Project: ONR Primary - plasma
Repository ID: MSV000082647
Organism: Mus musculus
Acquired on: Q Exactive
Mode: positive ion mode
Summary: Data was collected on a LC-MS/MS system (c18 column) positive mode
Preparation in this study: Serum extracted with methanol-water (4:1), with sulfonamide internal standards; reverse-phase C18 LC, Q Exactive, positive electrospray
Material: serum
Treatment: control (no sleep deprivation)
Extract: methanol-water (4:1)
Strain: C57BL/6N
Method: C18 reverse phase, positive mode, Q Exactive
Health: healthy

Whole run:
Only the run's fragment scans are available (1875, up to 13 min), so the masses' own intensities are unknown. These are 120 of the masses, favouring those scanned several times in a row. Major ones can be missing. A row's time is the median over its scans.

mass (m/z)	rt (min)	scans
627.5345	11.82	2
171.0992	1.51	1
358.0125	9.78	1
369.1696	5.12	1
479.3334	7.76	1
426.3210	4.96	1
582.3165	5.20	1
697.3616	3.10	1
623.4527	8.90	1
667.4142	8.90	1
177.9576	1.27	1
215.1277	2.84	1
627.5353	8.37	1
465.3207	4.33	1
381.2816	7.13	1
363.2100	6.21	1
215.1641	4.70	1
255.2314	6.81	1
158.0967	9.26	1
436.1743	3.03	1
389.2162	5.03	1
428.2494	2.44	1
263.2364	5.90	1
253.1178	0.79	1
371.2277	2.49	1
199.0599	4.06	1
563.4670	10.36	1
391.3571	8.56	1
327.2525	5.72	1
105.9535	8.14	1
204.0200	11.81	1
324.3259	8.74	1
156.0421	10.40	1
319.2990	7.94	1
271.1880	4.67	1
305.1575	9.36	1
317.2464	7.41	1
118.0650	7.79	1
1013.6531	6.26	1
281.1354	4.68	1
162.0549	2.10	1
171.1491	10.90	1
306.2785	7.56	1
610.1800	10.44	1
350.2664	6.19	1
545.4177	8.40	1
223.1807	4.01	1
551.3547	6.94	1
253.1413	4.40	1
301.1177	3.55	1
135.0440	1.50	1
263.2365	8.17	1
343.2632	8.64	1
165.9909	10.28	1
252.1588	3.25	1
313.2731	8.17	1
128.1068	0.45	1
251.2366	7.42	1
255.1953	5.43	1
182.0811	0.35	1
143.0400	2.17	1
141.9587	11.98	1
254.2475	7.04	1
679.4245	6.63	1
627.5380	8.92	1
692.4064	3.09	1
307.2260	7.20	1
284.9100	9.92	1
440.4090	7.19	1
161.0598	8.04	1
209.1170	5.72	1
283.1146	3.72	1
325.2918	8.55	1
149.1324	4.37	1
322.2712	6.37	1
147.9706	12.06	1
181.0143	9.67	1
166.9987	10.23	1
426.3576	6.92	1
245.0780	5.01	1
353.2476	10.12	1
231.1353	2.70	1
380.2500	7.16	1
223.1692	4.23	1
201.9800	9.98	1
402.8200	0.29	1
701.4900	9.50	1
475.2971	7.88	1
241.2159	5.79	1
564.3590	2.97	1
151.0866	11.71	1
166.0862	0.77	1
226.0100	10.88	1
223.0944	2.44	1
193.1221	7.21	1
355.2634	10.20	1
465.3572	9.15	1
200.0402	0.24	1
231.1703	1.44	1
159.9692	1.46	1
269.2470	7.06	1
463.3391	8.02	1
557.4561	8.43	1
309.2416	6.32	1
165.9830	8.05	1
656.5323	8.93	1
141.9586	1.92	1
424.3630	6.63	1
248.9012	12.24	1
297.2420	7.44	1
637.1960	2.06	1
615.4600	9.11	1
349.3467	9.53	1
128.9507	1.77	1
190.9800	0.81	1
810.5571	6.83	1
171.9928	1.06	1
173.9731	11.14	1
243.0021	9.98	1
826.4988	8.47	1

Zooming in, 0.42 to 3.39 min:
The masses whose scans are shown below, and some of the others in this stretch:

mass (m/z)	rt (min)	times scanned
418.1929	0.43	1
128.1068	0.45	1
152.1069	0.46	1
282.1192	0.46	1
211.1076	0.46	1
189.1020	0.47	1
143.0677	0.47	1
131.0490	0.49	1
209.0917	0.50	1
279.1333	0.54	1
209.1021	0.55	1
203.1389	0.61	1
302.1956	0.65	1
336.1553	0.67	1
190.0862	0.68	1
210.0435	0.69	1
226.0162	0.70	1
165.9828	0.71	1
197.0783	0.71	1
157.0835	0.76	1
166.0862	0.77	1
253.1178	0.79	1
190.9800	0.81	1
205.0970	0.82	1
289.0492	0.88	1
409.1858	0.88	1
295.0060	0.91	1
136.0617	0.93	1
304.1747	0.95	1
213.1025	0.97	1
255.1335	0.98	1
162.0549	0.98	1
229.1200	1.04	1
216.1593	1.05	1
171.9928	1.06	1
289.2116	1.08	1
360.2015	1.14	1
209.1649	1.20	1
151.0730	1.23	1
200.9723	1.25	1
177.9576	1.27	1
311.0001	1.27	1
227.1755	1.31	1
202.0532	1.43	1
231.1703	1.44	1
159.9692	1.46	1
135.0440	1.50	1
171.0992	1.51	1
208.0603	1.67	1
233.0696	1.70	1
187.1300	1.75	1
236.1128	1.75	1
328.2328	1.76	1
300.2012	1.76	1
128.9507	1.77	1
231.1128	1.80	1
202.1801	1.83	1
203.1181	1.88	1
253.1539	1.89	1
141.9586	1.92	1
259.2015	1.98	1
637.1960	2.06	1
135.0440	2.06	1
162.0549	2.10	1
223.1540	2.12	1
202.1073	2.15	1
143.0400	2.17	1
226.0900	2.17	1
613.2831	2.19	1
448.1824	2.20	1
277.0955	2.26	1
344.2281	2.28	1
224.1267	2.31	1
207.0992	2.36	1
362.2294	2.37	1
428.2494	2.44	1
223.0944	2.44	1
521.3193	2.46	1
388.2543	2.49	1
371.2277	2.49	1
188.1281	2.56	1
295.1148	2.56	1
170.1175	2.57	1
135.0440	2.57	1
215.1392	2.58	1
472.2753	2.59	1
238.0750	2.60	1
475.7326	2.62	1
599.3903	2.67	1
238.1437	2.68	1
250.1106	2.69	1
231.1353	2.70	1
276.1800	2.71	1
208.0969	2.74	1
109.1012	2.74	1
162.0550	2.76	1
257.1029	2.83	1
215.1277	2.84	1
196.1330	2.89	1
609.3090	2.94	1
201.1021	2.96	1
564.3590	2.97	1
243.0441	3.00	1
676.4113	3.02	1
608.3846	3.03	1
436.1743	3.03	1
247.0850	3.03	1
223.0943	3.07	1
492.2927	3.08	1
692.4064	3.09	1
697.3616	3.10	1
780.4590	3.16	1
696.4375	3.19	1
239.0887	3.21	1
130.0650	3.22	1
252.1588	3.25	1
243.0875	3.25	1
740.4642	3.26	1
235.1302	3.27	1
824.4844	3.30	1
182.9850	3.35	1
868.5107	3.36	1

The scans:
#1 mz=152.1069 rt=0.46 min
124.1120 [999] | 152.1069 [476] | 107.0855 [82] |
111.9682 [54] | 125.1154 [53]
Composition C9H14NO+; not identified further.
Assigned peaks:
107.0855 = C8H11+ loss of CH3NO
124.1120 = C8H14N+ loss of CO
152.1069 = C9H14NO+ precursor

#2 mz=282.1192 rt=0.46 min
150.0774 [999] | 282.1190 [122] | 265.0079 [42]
Composition C11H16N5O4+; not identified further. Likely class: Purine nucleosides.
Assigned peaks:
150.0774 = C6H8N5+
282.1190 = C11H16N5O4+ precursor

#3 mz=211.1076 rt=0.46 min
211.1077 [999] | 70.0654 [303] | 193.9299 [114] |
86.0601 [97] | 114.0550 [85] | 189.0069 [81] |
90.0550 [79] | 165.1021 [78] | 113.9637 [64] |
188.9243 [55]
Composition C10H15N2O3+; not identified further. Likely class: Carboxylic acids and derivatives.
Possible structures for C10H14N2O3 [M+H]+ (probability):
0.39 Cyclic-Pro-hyp, O=C1C2CC(O)CN2C(=O)C2CCCN12
0.04 Pelopurin A, O=C1C2CCCN2C(=O)C2(O)CCCN12
0.03 NC1C=CCC2CCC(C(=O)O)N2C1=O
0.54 other
Assigned peaks:
70.0654 = C4H8N+
86.0601 = C4H8NO+
90.0550 = C3H8NO2+
114.0550 = C5H8NO2+ loss of C5H7NO
165.1021 = C9H13N2O+ loss of CH2O2
211.1077 = C10H15N2O3+ precursor

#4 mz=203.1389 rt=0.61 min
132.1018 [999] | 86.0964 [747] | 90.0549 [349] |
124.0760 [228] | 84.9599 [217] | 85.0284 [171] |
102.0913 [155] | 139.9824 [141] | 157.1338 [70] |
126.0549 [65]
Ion C9H19N2O3+, likely [M+H]+ of C9H18N2O3; structure open. Likely class: Carboxylic acids and derivatives.
Possible structures for C9H18N2O3 [M+H]+ (probability):
0.10 Ala-Ile, CCC(C)C(NC(=O)C(C)N)C(=O)O
0.06 Ala-Leu, CC(C)CC(NC(=O)C(C)N)C(=O)O
0.84 other
Assigned peaks:
85.0284 = C4H5O2+
86.0964 = C5H12N+
90.0549 = C3H8NO2+
102.0913 = C5H12NO+
124.0760 = C7H10NO+
126.0549 = C6H8NO2+
132.1018 = C6H14NO2+ loss of C3H5NO
157.1338 = C8H17N2O+ loss of CH2O2

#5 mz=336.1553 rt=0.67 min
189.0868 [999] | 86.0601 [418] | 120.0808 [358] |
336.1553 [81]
Ion C16H22N3O5+, likely [M+H]+ of C16H21N3O5; structure open. Likely class: Carboxylic acids and derivatives.
Possible structures for C16H21N3O5 [M+H]+ (probability):
0.22 NC(Cc1ccccc1)C(=O)N1CC(O)CC1C(=O)NCC(=O)O (in silico)
0.78 other
Assigned peaks:
86.0601 = C4H8NO+
120.0808 = C8H10N+
189.0868 = C7H13N2O4+
336.1553 = C16H22N3O5+ precursor

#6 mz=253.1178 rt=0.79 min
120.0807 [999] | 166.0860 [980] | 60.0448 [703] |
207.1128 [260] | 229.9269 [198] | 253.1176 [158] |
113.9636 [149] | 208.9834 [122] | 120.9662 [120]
Ser-phe, NC(CO)C(=O)NC(Cc1ccccc1)C(=O)O or a close isomer (C12H16N2O4, [M+H]+). Likely class: Carboxylic acids and derivatives.
Assigned peaks:
60.0448 = C2H6NO+
120.0807 = C8H10N+
166.0860 = C9H12NO2+ loss of C3H5NO2
207.1128 = C11H15N2O2+ loss of CH2O2
253.1176 = C12H17N2O4+ precursor

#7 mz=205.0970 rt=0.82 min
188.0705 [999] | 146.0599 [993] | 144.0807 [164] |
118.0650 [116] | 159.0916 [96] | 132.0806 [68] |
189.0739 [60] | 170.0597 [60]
Putatively Tryptophan (C11H12N2O2, [M+H]+): NC(Cc1c[nH]c2ccccc12)C(=O)O The isomer O=C(O)CNCc1c[nH]c2ccccc12 fits about as well.
Assigned peaks:
118.0650 = C8H8N+ loss of C3H5NO2
132.0806 = C9H10N+ loss of C2H3NO2
144.0807 = C10H10N+ loss of CH3NO2
146.0599 = C9H8NO+ loss of C2H5NO
159.0916 = C10H11N2+ loss of CH2O2
170.0597 = C11H8NO+ loss of H2O + NH3
188.0705 = C11H10NO2+ loss of NH3

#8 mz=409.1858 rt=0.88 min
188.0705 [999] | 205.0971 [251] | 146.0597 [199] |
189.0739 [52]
Comes out with scan 7, and together they fit one molecule, C11H12N2O2, as [M+H]+ there and [2M+H]+ here. So this ion is probably C22H25N4O4+.
Assigned peaks:
146.0597 = C9H8NO+
188.0705 = C11H10NO2+
205.0971 = C11H13N2O2+

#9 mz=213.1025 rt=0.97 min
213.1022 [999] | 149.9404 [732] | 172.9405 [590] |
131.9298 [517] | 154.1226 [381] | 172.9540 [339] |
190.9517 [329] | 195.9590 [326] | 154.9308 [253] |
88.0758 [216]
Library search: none. Formula: undetermined. Low-mass fragments fit 88.0758 C4H10NO+.

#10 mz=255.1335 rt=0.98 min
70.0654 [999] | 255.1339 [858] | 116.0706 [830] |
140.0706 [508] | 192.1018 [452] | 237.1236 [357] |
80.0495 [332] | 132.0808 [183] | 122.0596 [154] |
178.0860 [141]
Ion C12H19N2O4+, likely [M+H]+ of C12H18N2O4; structure open. Likely class: Carboxylic acids and derivatives.
Assigned peaks:
70.0654 = C4H8N+
80.0495 = C5H6N+
116.0706 = C5H10NO2+
122.0596 = C7H8NO+
132.0808 = C9H10N+
140.0706 = C7H10NO2+
178.0860 = C10H12NO2+ loss of C2H7NO2
192.1018 = C11H14NO2+ loss of CH5NO2
237.1236 = C12H17N2O3+ loss of H2O
255.1339 = C12H19N2O4+ precursor

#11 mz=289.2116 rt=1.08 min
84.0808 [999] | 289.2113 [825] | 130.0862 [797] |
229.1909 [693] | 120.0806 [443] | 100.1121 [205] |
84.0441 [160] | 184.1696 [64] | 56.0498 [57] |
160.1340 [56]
Ion C14H29N2O4+, likely [M+H]+ of C14H28N2O4; structure open.
Assigned peaks:
56.0498 = C3H6N+
84.0441 = C4H6NO+
84.0808 = C5H10N+
100.1121 = C6H14N+
120.0806 = C8H10N+
130.0862 = C6H12NO2+
160.1340 = C8H18NO2+
184.1696 = C11H22NO+
229.1909 = C12H25N2O2+ loss of C2H4O2
289.2113 = C14H29N2O4+ precursor

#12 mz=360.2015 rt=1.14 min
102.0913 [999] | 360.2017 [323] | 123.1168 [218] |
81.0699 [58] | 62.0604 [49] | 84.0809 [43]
Composition C17H30NO7+; not identified further.
Assigned peaks:
62.0604 = C2H8NO+
81.0699 = C6H9+
84.0809 = C5H10N+
102.0913 = C5H12NO+
123.1168 = C9H15+
360.2017 = C17H30NO7+ precursor

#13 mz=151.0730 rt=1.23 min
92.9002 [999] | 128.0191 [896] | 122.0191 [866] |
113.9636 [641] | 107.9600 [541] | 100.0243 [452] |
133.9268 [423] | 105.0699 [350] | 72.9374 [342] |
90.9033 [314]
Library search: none. Formula: undetermined.

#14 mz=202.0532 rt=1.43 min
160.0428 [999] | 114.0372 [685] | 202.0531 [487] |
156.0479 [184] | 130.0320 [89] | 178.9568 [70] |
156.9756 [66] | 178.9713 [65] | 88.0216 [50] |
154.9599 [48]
Composition C8H12NO3S+; not identified further.
Possible structures for C8H11NO3S [M+H]+ (probability):
0.21 penicillanic acid, CC1(C)SC2CC(=O)N2C1C(=O)O
0.79 other
Assigned peaks:
88.0216 = C3H6NS+
114.0372 = C5H8NS+ loss of C3H4O3
130.0320 = C5H8NOS+ loss of C3H4O2
156.0479 = C7H10NOS+ loss of CH2O2
160.0428 = C6H10NO2S+ loss of C2H2O
202.0531 = C8H12NO3S+ precursor

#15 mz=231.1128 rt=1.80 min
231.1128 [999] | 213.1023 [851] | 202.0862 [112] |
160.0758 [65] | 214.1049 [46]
Ion C13H15N2O2+, likely [M+H]+ of C13H14N2O2; structure open.
Assigned peaks:
160.0758 = C10H10NO+ loss of C3H5NO
202.0862 = C12H12NO2+ loss of CH3N
213.1023 = C13H13N2O+ loss of H2O
231.1128 = C13H15N2O2+ precursor

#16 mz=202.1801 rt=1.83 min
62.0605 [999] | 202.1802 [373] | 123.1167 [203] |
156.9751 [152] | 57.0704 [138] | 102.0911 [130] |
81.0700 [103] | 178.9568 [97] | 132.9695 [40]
[M+H]+ of C11H23NO2, probably 4-Hydroxy-1-(2-hydroxyethyl)-2,2,6,6-tetramethylpiperidine, CC1(C)CC(O)CC(C)(C)N1CCO.
Possible structures for C11H23NO2 [M+H]+ (probability):
0.83 4-Hydroxy-1-(2-hydroxyethyl)-2,2,6,6-tetramethylpiperidine, CC1(C)CC(O)CC(C)(C)N1CCO
0.17 other
Assigned peaks:
57.0704 = C4H9+
62.0605 = C2H8NO+
81.0700 = C6H9+
102.0911 = C5H12NO+
123.1167 = C9H15+
202.1802 = C11H24NO2+ precursor

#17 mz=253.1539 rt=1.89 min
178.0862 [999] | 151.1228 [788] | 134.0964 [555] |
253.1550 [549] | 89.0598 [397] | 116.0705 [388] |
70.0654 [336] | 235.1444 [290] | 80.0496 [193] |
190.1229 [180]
Ion formula probably C13H21N2O3+.
Assigned peaks:
70.0654 = C4H8N+
80.0496 = C5H6N+
116.0705 = C5H10NO2+
134.0964 = C9H12N+
151.1228 = C9H15N2+
178.0862 = C10H12NO2+ loss of C3H9NO
190.1229 = C12H16NO+ loss of CH5NO2
235.1444 = C13H19N2O2+ loss of H2O
253.1550 = C13H21N2O3+ precursor

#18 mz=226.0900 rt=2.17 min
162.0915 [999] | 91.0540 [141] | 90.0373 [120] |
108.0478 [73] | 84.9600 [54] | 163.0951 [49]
Ion C11H16NO2S+, likely [M+H]+ of C11H15NO2S; structure open.
Possible structures for C11H15NO2S [M+H]+ (probability):
0.20 CS(=O)CCNC(=O)Cc1ccccc1 (in silico)
0.80 other
Assigned peaks:
90.0373 = C3H8NS+
91.0540 = C7H7+
108.0478 = C3H10NOS+
162.0915 = C10H12NO+ loss of CH4OS

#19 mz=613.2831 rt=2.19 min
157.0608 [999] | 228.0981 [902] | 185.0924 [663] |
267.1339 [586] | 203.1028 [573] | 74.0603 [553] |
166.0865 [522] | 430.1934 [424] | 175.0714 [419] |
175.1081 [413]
Ion C26H41N6O11+, likely [M+H]+ of C26H40N6O11; structure open.
Possible structures for C26H40N6O11 [M+H]+ (probability):
0.20 CC(NC(=O)C(CO)NC(=O)C(N)CO)C(=O)NC(C(=O)NC(C(=O)NC(Cc1ccccc1)C(=O)O)C(C)O)C(C)O (in silico)
0.80 other
Assigned peaks:
74.0603 = C3H8NO+
157.0608 = C6H9N2O3+
166.0865 = C9H12NO2+
175.0714 = C6H11N2O4+
175.1081 = C7H15N2O3+
185.0924 = C8H13N2O3+
203.1028 = C8H15N2O4+
228.0981 = C9H14N3O4+
267.1339 = C13H19N2O4+
430.1934 = C17H28N5O8+

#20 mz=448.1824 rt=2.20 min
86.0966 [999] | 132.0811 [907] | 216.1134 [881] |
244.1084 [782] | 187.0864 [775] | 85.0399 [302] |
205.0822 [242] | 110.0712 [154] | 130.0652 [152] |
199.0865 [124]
Ion formula probably C20H26N5O7+. Likely class: Polypeptides.
Assigned peaks:
85.0399 = C3H5N2O+
86.0966 = C5H12N+
110.0712 = C5H8N3+
130.0652 = C9H8N+
132.0811 = C9H10N+
187.0864 = C11H11N2O+
199.0865 = C12H11N2O+
205.0822 = C7H13N2O5+
216.1134 = C12H14N3O+
244.1084 = C13H14N3O2+

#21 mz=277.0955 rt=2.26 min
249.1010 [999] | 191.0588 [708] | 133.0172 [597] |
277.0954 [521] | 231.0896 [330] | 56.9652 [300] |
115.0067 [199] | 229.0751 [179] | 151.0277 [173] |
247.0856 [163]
Likely calcium adduct ion: CaC10H21O6+.

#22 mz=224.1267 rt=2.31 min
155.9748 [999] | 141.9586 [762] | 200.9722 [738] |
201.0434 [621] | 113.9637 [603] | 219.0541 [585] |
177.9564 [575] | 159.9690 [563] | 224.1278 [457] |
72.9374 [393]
Likely inorganic or metal-containing ion.

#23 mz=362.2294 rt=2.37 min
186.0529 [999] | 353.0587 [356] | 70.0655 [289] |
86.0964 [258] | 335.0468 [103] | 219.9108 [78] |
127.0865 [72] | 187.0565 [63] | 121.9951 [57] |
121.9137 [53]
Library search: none. Formula: undetermined. Low-mass fragments fit 127.0865 C6H11N2O+, 86.0964 C5H12N+, 70.0655 C4H8N+. Often a marker: 86.0964 (leucine or isoleucine immonium), 70.0655 (proline immonium); isomers are possible.

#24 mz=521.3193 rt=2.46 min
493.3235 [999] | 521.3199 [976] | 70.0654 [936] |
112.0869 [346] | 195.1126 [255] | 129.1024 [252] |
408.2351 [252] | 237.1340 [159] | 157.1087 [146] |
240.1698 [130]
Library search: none. Formula: undetermined. Mass differences fit CO to 493.3235. Low-mass fragments fit 157.1087 C6H13N4O+, 129.1024 C6H13N2O+, 112.0869 C5H10N3+, 70.0654 C4H8N+. Often a marker: 70.0654 (proline immonium); isomers are possible.

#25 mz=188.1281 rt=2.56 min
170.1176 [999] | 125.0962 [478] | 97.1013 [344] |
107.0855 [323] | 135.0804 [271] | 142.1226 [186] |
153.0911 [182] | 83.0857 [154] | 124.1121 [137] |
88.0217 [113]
Tentatively 9-amino-9-oxononanoic acid, NC(=O)CCCCCCCC(=O)O (C9H17NO3, [M+H]+).
Possible structures for C9H17NO3 [M+H]+ (probability):
0.52 9-amino-9-oxononanoic acid, NC(=O)CCCCCCCC(=O)O
0.07 8-amino-7-oxononanoic acid, CC(N)C(=O)CCCCCC(=O)O
0.05 8-amino-2-methyl-8-oxooctanoic acid, CC(CCCCCC(N)=O)C(=O)O
0.36 other
Assigned peaks:
83.0857 = C6H11+
97.1013 = C7H13+ loss of C2H5NO3
107.0855 = C8H11+
124.1121 = C8H14N+ loss of CH2O2 + H2O
125.0962 = C8H13O+ loss of CH5NO2
135.0804 = C9H11O+ loss of 2 H2O + NH3
142.1226 = C8H16NO+ loss of CH2O2
153.0911 = C9H13O2+ loss of H2O + NH3
170.1176 = C9H16NO2+ loss of H2O

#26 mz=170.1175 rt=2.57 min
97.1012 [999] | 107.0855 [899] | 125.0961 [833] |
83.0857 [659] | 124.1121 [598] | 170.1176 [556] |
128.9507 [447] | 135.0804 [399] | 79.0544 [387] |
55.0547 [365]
Comes out with scan 25, and together they fit one molecule, C9H17NO3, as [M+H]+ there and [M+H-H2O]+ here. That would make the ion C9H16NO2+.
Assigned peaks:
55.0547 = C4H7+
79.0544 = C6H7+ loss of C3H9NO2
83.0857 = C6H11+ loss of C3H5NO2
97.1012 = C7H13+ loss of C2H3NO2
107.0855 = C8H11+ loss of CH5NO2
124.1121 = C8H14N+ loss of CH2O2
125.0961 = C8H13O+ loss of CH3NO
135.0804 = C9H11O+ loss of H2O + NH3
170.1176 = C9H16NO2+ precursor

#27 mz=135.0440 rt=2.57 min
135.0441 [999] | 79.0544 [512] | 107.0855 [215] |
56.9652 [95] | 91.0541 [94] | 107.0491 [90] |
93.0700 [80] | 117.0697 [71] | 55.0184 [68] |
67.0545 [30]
Composition C8H7O2+; not identified further.
Possible structures (probability):
0.21 Phthalide, O=C1OCc2ccccc21 as [M+H]+
0.06 Vanillin, COc1cc(C=O)ccc1O as [M+H-H2O]+
0.04 6-Methylsalicylic acid, Cc1cccc(O)c1C(=O)O as [M+H-H2O]+
0.04 3H-cyclopenta[c]pyran-1-one, O=C1OCC=C2C=CC=C12 as [M+H]+
0.03 Mandelic acid, O=C(O)C(O)c1ccccc1 as [M+H-H2O]+
0.62 other
Assigned peaks:
55.0184 = C3H3O+ loss of C5H4O
79.0544 = C6H7+ loss of C2O2
91.0541 = C7H7+ loss of CO2
107.0491 = C7H7O+ loss of CO
135.0441 = C8H7O2+ precursor

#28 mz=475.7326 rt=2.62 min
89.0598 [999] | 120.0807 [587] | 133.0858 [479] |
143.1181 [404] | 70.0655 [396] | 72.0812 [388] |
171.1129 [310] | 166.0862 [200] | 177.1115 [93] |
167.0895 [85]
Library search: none. Formula: undetermined. Low-mass fragments fit 171.1129 C8H15N2O2+, 143.1181 C7H15N2O+, 133.0858 C6H13O3+, 120.0807 C8H10N+, 89.0598 C4H9O2+, 72.0812 C4H10N+, 70.0655 C4H8N+. Often a marker: 133.0858 (polyethylene glycol unit), 120.0807 (phenylalanine immonium), 89.0598 (polyethylene glycol unit); isomers are possible.

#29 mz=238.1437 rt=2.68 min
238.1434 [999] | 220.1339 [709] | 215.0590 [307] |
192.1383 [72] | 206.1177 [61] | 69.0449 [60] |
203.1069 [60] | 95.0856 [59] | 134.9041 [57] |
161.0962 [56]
Composition C13H20NO3+; not identified further.
Assigned peaks:
95.0856 = C7H11+
161.0962 = C11H13O+ loss of C2H7NO2
192.1383 = C12H18NO+ loss of CH2O2
203.1069 = C13H15O2+ loss of H2O + NH3
206.1177 = C12H16NO2+ loss of CH4O
220.1339 = C13H18NO2+ loss of H2O
238.1434 = C13H20NO3+ precursor

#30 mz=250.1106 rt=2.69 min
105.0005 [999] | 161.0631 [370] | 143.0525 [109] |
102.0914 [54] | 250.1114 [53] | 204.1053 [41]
Composition C10H20NO4S+; not identified further. Likely class: Carboxylic acids and derivatives.
Assigned peaks:
102.0914 = C5H12NO+
105.0005 = C3H5O2S+
143.0525 = C7H11OS+
161.0631 = C7H13O2S+ loss of C3H7NO2
204.1053 = C9H18NO2S+ loss of CH2O2
250.1114 = C10H20NO4S+ precursor

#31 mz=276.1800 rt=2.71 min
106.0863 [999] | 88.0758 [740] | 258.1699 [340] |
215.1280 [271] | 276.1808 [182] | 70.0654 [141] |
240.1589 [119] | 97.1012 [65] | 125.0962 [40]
Ion C13H26NO5+, likely [M+H]+ of C13H25NO5; structure open.
Possible structures for C13H25NO5 [M+H]+ (probability):
0.19 O=C(O)CCCCCCCC(=O)OCCNCCO (in silico)
0.05 O=C(O)CCCCCCCC(=O)N(CCO)CCO (in silico)
0.76 other
Assigned peaks:
70.0654 = C4H8N+
88.0758 = C4H10NO+
97.1012 = C7H13+
106.0863 = C4H12NO2+
125.0962 = C8H13O+
215.1280 = C11H19O4+ loss of C2H7NO
240.1589 = C13H22NO3+ loss of 2 H2O
258.1699 = C13H24NO4+ loss of H2O
276.1808 = C13H26NO5+ precursor

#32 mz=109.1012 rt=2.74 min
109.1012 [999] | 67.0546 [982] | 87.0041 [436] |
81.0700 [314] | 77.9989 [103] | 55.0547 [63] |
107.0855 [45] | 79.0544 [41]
Composition C8H13+; not identified further.
Assigned peaks:
55.0547 = C4H7+ loss of C4H6
67.0546 = C5H7+ loss of C3H6
79.0544 = C6H7+ loss of C2H6
81.0700 = C6H9+ loss of C2H4
109.1012 = C8H13+ precursor

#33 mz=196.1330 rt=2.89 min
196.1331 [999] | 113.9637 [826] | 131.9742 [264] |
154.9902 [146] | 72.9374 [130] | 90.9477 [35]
Ion formula probably C11H18NO2+. Another ion of the same compound would help confirm this. Some main peaks are unassigned, so the spectrum may be mixed.

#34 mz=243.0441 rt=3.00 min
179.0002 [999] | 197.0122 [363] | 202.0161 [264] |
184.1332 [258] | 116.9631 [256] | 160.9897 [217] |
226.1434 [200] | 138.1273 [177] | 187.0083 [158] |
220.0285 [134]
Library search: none. Formula: undetermined.

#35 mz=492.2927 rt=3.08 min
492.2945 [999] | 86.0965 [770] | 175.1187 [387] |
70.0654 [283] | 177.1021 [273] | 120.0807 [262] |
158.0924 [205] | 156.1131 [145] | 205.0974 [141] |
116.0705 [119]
Ion C23H38N7O5+, likely [M+H]+ of C23H37N7O5; structure open. Likely class: Polypeptides.
Possible structures for C23H37N7O5 [M+H]+ (probability):
0.22 CC(C)CC(NC(=O)C(Cc1ccccc1)NC(=O)CN)C(=O)NC(CCCN=C(N)N)C(=O)O
0.78 other
Assigned peaks:
70.0654 = C4H8N+
86.0965 = C5H12N+
116.0705 = C5H10NO2+
120.0807 = C8H10N+
156.1131 = C7H14N3O+
158.0924 = C6H12N3O2+
175.1187 = C6H15N4O2+
177.1021 = C10H13N2O+
205.0974 = C11H13N2O2+
492.2945 = C23H38N7O5+ precursor

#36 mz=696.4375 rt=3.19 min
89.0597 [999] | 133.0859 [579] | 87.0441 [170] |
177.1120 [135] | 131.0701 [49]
[M+NH4]+ of C30H62O16, probably HO-PEG15-OH, OCCOCCOCCOCCOCCOCCOCCOCCOCCOCCOCCOCCOCCOCCOCCO. Likely class: Organooxygen compounds.
Possible structures for C30H62O16 [M+NH4]+ (probability):
0.89 HO-PEG15-OH, OCCOCCOCCOCCOCCOCCOCCOCCOCCOCCOCCOCCOCCOCCOCCO
0.11 other
Assigned peaks:
87.0441 = C4H7O2+
89.0597 = C4H9O2+
131.0701 = C6H11O3+
133.0859 = C6H13O3+
177.1120 = C8H17O4+

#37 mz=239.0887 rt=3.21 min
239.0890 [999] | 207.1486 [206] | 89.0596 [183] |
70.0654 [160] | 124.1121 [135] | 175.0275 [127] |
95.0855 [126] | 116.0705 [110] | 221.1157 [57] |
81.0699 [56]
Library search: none. Formula: undetermined. Low-mass fragments fit 116.0705 C5H10NO2+, 95.0855 C7H11+, 89.0596 C4H9O2+, 81.0699 C6H9+, 70.0654 C4H8N+. Often a marker: 89.0596 (polyethylene glycol unit), 70.0654 (proline immonium); isomers are possible.

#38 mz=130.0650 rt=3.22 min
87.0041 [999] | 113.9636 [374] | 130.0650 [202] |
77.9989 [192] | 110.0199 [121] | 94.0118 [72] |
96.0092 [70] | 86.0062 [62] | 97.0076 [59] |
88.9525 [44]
Ion formula probably C9H8N+. Possibly formed in the source. Some main peaks are unassigned, so the spectrum may be mixed.

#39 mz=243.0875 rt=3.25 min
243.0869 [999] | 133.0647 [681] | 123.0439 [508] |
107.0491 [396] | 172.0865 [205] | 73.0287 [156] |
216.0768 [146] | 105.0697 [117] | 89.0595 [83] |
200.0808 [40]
[M+H]+ of C12H10N4O2, probably lumichrome, Cc1cc2nc3[nH]c(=O)[nH]c(=O)c3nc2cc1C.
Possible structures for C12H10N4O2 [M+H]+ (probability):
0.84 lumichrome, Cc1cc2nc3[nH]c(=O)[nH]c(=O)c3nc2cc1C
0.16 other
Assigned peaks:
73.0287 = C3H5O2+
105.0697 = C8H9+
107.0491 = C7H7O+
123.0439 = C7H7O2+
133.0647 = C9H9O+
172.0865 = C10H10N3+ loss of C2HNO2
200.0808 = C11H10N3O+ loss of HNCO
216.0768 = C11H10N3O2+ loss of HCN
243.0869 = C12H11N4O2+ precursor

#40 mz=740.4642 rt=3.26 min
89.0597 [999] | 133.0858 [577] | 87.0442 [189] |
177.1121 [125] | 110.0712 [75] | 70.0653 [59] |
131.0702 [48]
[M+NH4]+ of C32H66O17, probably HO-PEG16-OH, OCCOCCOCCOCCOCCOCCOCCOCCOCCOCCOCCOCCOCCOCCOCCOCCO. Likely class: Organooxygen compounds.
Possible structures for C32H66O17 [M+NH4]+ (probability):
0.83 HO-PEG16-OH, OCCOCCOCCOCCOCCOCCOCCOCCOCCOCCOCCOCCOCCOCCOCCOCCO
0.17 other
Assigned peaks:
87.0442 = C4H7O2+
89.0597 = C4H9O2+
131.0702 = C6H11O3+
133.0858 = C6H13O3+
177.1121 = C8H17O4+

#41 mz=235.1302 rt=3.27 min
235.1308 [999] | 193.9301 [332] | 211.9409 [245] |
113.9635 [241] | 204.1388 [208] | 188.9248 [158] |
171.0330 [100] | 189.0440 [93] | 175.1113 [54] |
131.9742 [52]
Ion formula probably C12H20NaO3+. This spectrum alone may not be enough to confirm it.

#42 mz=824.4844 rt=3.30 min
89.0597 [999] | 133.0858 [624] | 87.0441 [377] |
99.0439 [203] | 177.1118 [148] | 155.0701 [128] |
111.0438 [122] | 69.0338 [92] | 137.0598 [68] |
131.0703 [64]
Ion formula probably C36H74NO19+.
Possible structures for C36H70O19 [M+NH4]+ (probability):
0.09 OCCOCCOCCOCCOCCOCCOCCOCCOC1COC2C(OCCOCCOCCOCCOCCOCCOCCO)COC12 (in silico)
0.03 OCCOCCOCCOCCOCCOCCOCCOCCOCCOC1COC2C(OCCOCCOCCOCCOCCOCCO)COC12 (in silico)
0.88 other
Assigned peaks:
69.0338 = C4H5O+
87.0441 = C4H7O2+
89.0597 = C4H9O2+
99.0439 = C5H7O2+
111.0438 = C6H7O2+
131.0703 = C6H11O3+
133.0858 = C6H13O3+
137.0598 = C8H9O2+
155.0701 = C8H11O3+
177.1118 = C8H17O4+

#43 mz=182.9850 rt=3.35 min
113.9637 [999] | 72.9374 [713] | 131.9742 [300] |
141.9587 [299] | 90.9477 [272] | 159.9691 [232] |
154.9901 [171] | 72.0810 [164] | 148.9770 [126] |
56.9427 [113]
Likely inorganic or metal-containing ion.

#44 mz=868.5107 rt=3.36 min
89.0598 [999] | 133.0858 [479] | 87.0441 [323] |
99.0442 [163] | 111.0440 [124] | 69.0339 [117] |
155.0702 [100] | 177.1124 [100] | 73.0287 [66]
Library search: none. Formula: undetermined. Low-mass fragments fit 155.0702 C8H11O3+, 133.0858 C6H13O3+, 111.0440 C6H7O2+, 99.0442 C5H7O2+, 89.0598 C4H9O2+, 87.0441 C4H7O2+, 73.0287 C3H5O2+, 69.0339 C4H5O+. Often a marker: 133.0858 (polyethylene glycol unit), 89.0598 (polyethylene glycol unit); isomers are possible.

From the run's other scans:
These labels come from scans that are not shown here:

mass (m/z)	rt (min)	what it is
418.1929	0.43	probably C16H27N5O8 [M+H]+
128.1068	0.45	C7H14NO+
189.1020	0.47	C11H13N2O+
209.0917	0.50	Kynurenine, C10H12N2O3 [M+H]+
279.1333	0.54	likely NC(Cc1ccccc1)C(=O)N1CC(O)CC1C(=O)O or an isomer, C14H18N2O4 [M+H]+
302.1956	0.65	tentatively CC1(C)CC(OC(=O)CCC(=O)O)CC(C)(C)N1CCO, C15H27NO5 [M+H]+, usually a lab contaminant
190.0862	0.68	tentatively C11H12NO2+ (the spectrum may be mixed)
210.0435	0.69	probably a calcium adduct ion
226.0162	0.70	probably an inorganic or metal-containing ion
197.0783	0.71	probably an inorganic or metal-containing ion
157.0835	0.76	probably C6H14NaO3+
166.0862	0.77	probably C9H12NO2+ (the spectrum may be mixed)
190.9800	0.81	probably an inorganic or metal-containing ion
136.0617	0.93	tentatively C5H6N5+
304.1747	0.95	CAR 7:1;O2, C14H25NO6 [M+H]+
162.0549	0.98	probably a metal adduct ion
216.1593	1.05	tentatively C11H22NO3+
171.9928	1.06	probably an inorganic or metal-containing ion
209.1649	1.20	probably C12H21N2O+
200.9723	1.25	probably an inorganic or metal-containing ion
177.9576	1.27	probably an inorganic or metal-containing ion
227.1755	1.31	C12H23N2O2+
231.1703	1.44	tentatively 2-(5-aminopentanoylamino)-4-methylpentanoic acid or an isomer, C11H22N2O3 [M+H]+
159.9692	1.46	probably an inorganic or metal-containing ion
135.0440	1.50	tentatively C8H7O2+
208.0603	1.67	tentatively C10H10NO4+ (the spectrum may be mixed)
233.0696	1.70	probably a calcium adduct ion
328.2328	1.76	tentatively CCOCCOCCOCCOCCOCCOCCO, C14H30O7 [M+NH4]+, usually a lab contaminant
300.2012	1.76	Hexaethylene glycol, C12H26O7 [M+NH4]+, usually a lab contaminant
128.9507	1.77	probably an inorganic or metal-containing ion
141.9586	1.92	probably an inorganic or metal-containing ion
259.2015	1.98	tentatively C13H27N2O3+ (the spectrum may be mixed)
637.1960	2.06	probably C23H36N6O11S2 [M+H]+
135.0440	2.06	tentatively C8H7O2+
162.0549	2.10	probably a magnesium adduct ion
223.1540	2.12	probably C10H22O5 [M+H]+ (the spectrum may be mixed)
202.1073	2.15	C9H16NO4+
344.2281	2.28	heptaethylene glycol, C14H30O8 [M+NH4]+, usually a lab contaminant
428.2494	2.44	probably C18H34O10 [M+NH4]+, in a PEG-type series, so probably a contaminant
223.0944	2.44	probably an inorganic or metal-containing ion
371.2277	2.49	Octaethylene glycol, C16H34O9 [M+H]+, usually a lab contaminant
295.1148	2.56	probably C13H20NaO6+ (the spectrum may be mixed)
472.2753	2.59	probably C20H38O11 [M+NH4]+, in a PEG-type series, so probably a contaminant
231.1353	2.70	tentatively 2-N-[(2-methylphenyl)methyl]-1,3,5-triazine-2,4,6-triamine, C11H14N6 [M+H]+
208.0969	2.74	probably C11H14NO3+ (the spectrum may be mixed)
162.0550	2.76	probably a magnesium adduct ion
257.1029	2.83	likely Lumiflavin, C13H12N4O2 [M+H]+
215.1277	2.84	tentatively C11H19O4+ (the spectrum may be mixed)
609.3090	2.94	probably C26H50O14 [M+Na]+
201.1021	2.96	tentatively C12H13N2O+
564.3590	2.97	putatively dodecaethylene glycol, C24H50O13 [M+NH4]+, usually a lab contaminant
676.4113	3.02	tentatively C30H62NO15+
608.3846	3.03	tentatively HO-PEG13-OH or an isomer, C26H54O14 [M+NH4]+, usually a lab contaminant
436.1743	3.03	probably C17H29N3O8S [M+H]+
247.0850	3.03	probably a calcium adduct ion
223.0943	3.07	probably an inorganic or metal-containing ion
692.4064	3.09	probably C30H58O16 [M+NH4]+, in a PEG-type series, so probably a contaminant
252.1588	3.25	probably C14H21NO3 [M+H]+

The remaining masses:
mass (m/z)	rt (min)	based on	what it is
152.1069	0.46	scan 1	C9H14NO+
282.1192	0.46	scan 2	C11H16N5O4+
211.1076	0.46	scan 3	C10H15N2O3+
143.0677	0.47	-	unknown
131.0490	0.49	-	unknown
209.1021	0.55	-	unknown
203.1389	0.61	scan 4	probably C9H18N2O3 [M+H]+
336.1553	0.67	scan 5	probably C16H21N3O5 [M+H]+
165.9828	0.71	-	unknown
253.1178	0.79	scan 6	Ser-phe or an isomer, C12H16N2O4 [M+H]+
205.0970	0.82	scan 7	putatively Tryptophan or an isomer, C11H12N2O2 [M+H]+
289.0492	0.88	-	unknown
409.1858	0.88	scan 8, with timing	probably [2M+H]+ of the molecule that gives 205.0970 (putatively Tryptophan or an isomer)
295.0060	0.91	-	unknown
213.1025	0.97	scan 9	unknown
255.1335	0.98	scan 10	probably C12H18N2O4 [M+H]+
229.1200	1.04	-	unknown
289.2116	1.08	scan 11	probably C14H28N2O4 [M+H]+
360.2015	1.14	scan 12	C17H30NO7+
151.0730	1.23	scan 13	unknown
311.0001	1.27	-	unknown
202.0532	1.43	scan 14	C8H12NO3S+
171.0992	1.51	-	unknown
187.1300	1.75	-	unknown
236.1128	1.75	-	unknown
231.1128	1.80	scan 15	probably C13H14N2O2 [M+H]+
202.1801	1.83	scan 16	likely 4-Hydroxy-1-(2-hydroxyethyl)-2,2,6,6-tetramethylpiperidine, C11H23NO2 [M+H]+, usually a lab contaminant
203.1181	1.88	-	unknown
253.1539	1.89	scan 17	tentatively C13H21N2O3+
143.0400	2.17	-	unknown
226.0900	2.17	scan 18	probably C11H15NO2S [M+H]+
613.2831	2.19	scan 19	probably C26H40N6O11 [M+H]+
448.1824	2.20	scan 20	tentatively C20H26N5O7+
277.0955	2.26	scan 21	probably a calcium adduct ion
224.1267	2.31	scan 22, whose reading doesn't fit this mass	unknown
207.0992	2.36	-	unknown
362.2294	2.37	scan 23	unknown
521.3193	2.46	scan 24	unknown
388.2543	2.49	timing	probably [M+NH4]+ of the molecule that gives 371.2277 (Octaethylene glycol), usually a lab contaminant
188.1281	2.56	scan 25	tentatively 9-amino-9-oxononanoic acid, C9H17NO3 [M+H]+
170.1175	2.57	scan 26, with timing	probably [M+H-H2O]+ of the molecule that gives 188.1281 (tentatively 9-amino-9-oxononanoic acid)
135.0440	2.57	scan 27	C8H7O2+
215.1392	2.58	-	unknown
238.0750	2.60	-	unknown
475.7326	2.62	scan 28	unknown
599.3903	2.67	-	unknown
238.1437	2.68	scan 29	C13H20NO3+
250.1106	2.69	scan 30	C10H20NO4S+
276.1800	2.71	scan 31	probably C13H25NO5 [M+H]+
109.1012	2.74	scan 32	C8H13+
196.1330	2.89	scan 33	tentatively C11H18NO2+ (the spectrum may be mixed)
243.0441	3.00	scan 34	unknown
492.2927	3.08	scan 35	probably C23H37N7O5 [M+H]+
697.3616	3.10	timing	probably [M+Na]+ of the molecule that gives 692.4064 (C30H58O16), in a PEG-type series, so probably a contaminant
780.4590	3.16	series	probably a PEG-type polymer or detergent, one of a series with steps of C2H4O
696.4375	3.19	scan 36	likely HO-PEG15-OH, C30H62O16 [M+NH4]+, usually a lab contaminant
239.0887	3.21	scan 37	unknown
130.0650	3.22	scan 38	tentatively C9H8N+ (the spectrum may be mixed)
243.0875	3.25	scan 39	likely lumichrome, C12H10N4O2 [M+H]+
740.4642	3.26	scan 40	likely HO-PEG16-OH, C32H66O17 [M+NH4]+, usually a lab contaminant
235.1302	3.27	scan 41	tentatively C12H20NaO3+
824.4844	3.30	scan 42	tentatively C36H74NO19+, in a PEG-type series, so probably a contaminant
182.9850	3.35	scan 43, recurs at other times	probably an inorganic or metal-containing ion (perhaps background, or a peak's tail)
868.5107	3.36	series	probably a PEG-type polymer or detergent, one of a series with steps of C2H4O

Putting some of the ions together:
- At 0.82 min, 2 masses probably come from one molecule, putatively Tryptophan or an isomer (C11H12N2O2): 205.0970 [M+H]+ and 409.1858 [2M+H]+.
- At 2.49 min, 2 masses probably come from one molecule, Octaethylene glycol (C16H34O9), usually a lab contaminant: 371.2277 [M+H]+ and 388.2543 [M+NH4]+.
- At 2.56 min, 2 masses probably come from one molecule, tentatively 9-amino-9-oxononanoic acid (C9H17NO3): 188.1281 [M+H]+ and 170.1175 [M+H-H2O]+.
- At 3.09 min, 2 masses probably come from one molecule, C30H58O16, in a PEG-type series, so probably a contaminant: 692.4064 [M+NH4]+ and 697.3616 [M+Na]+.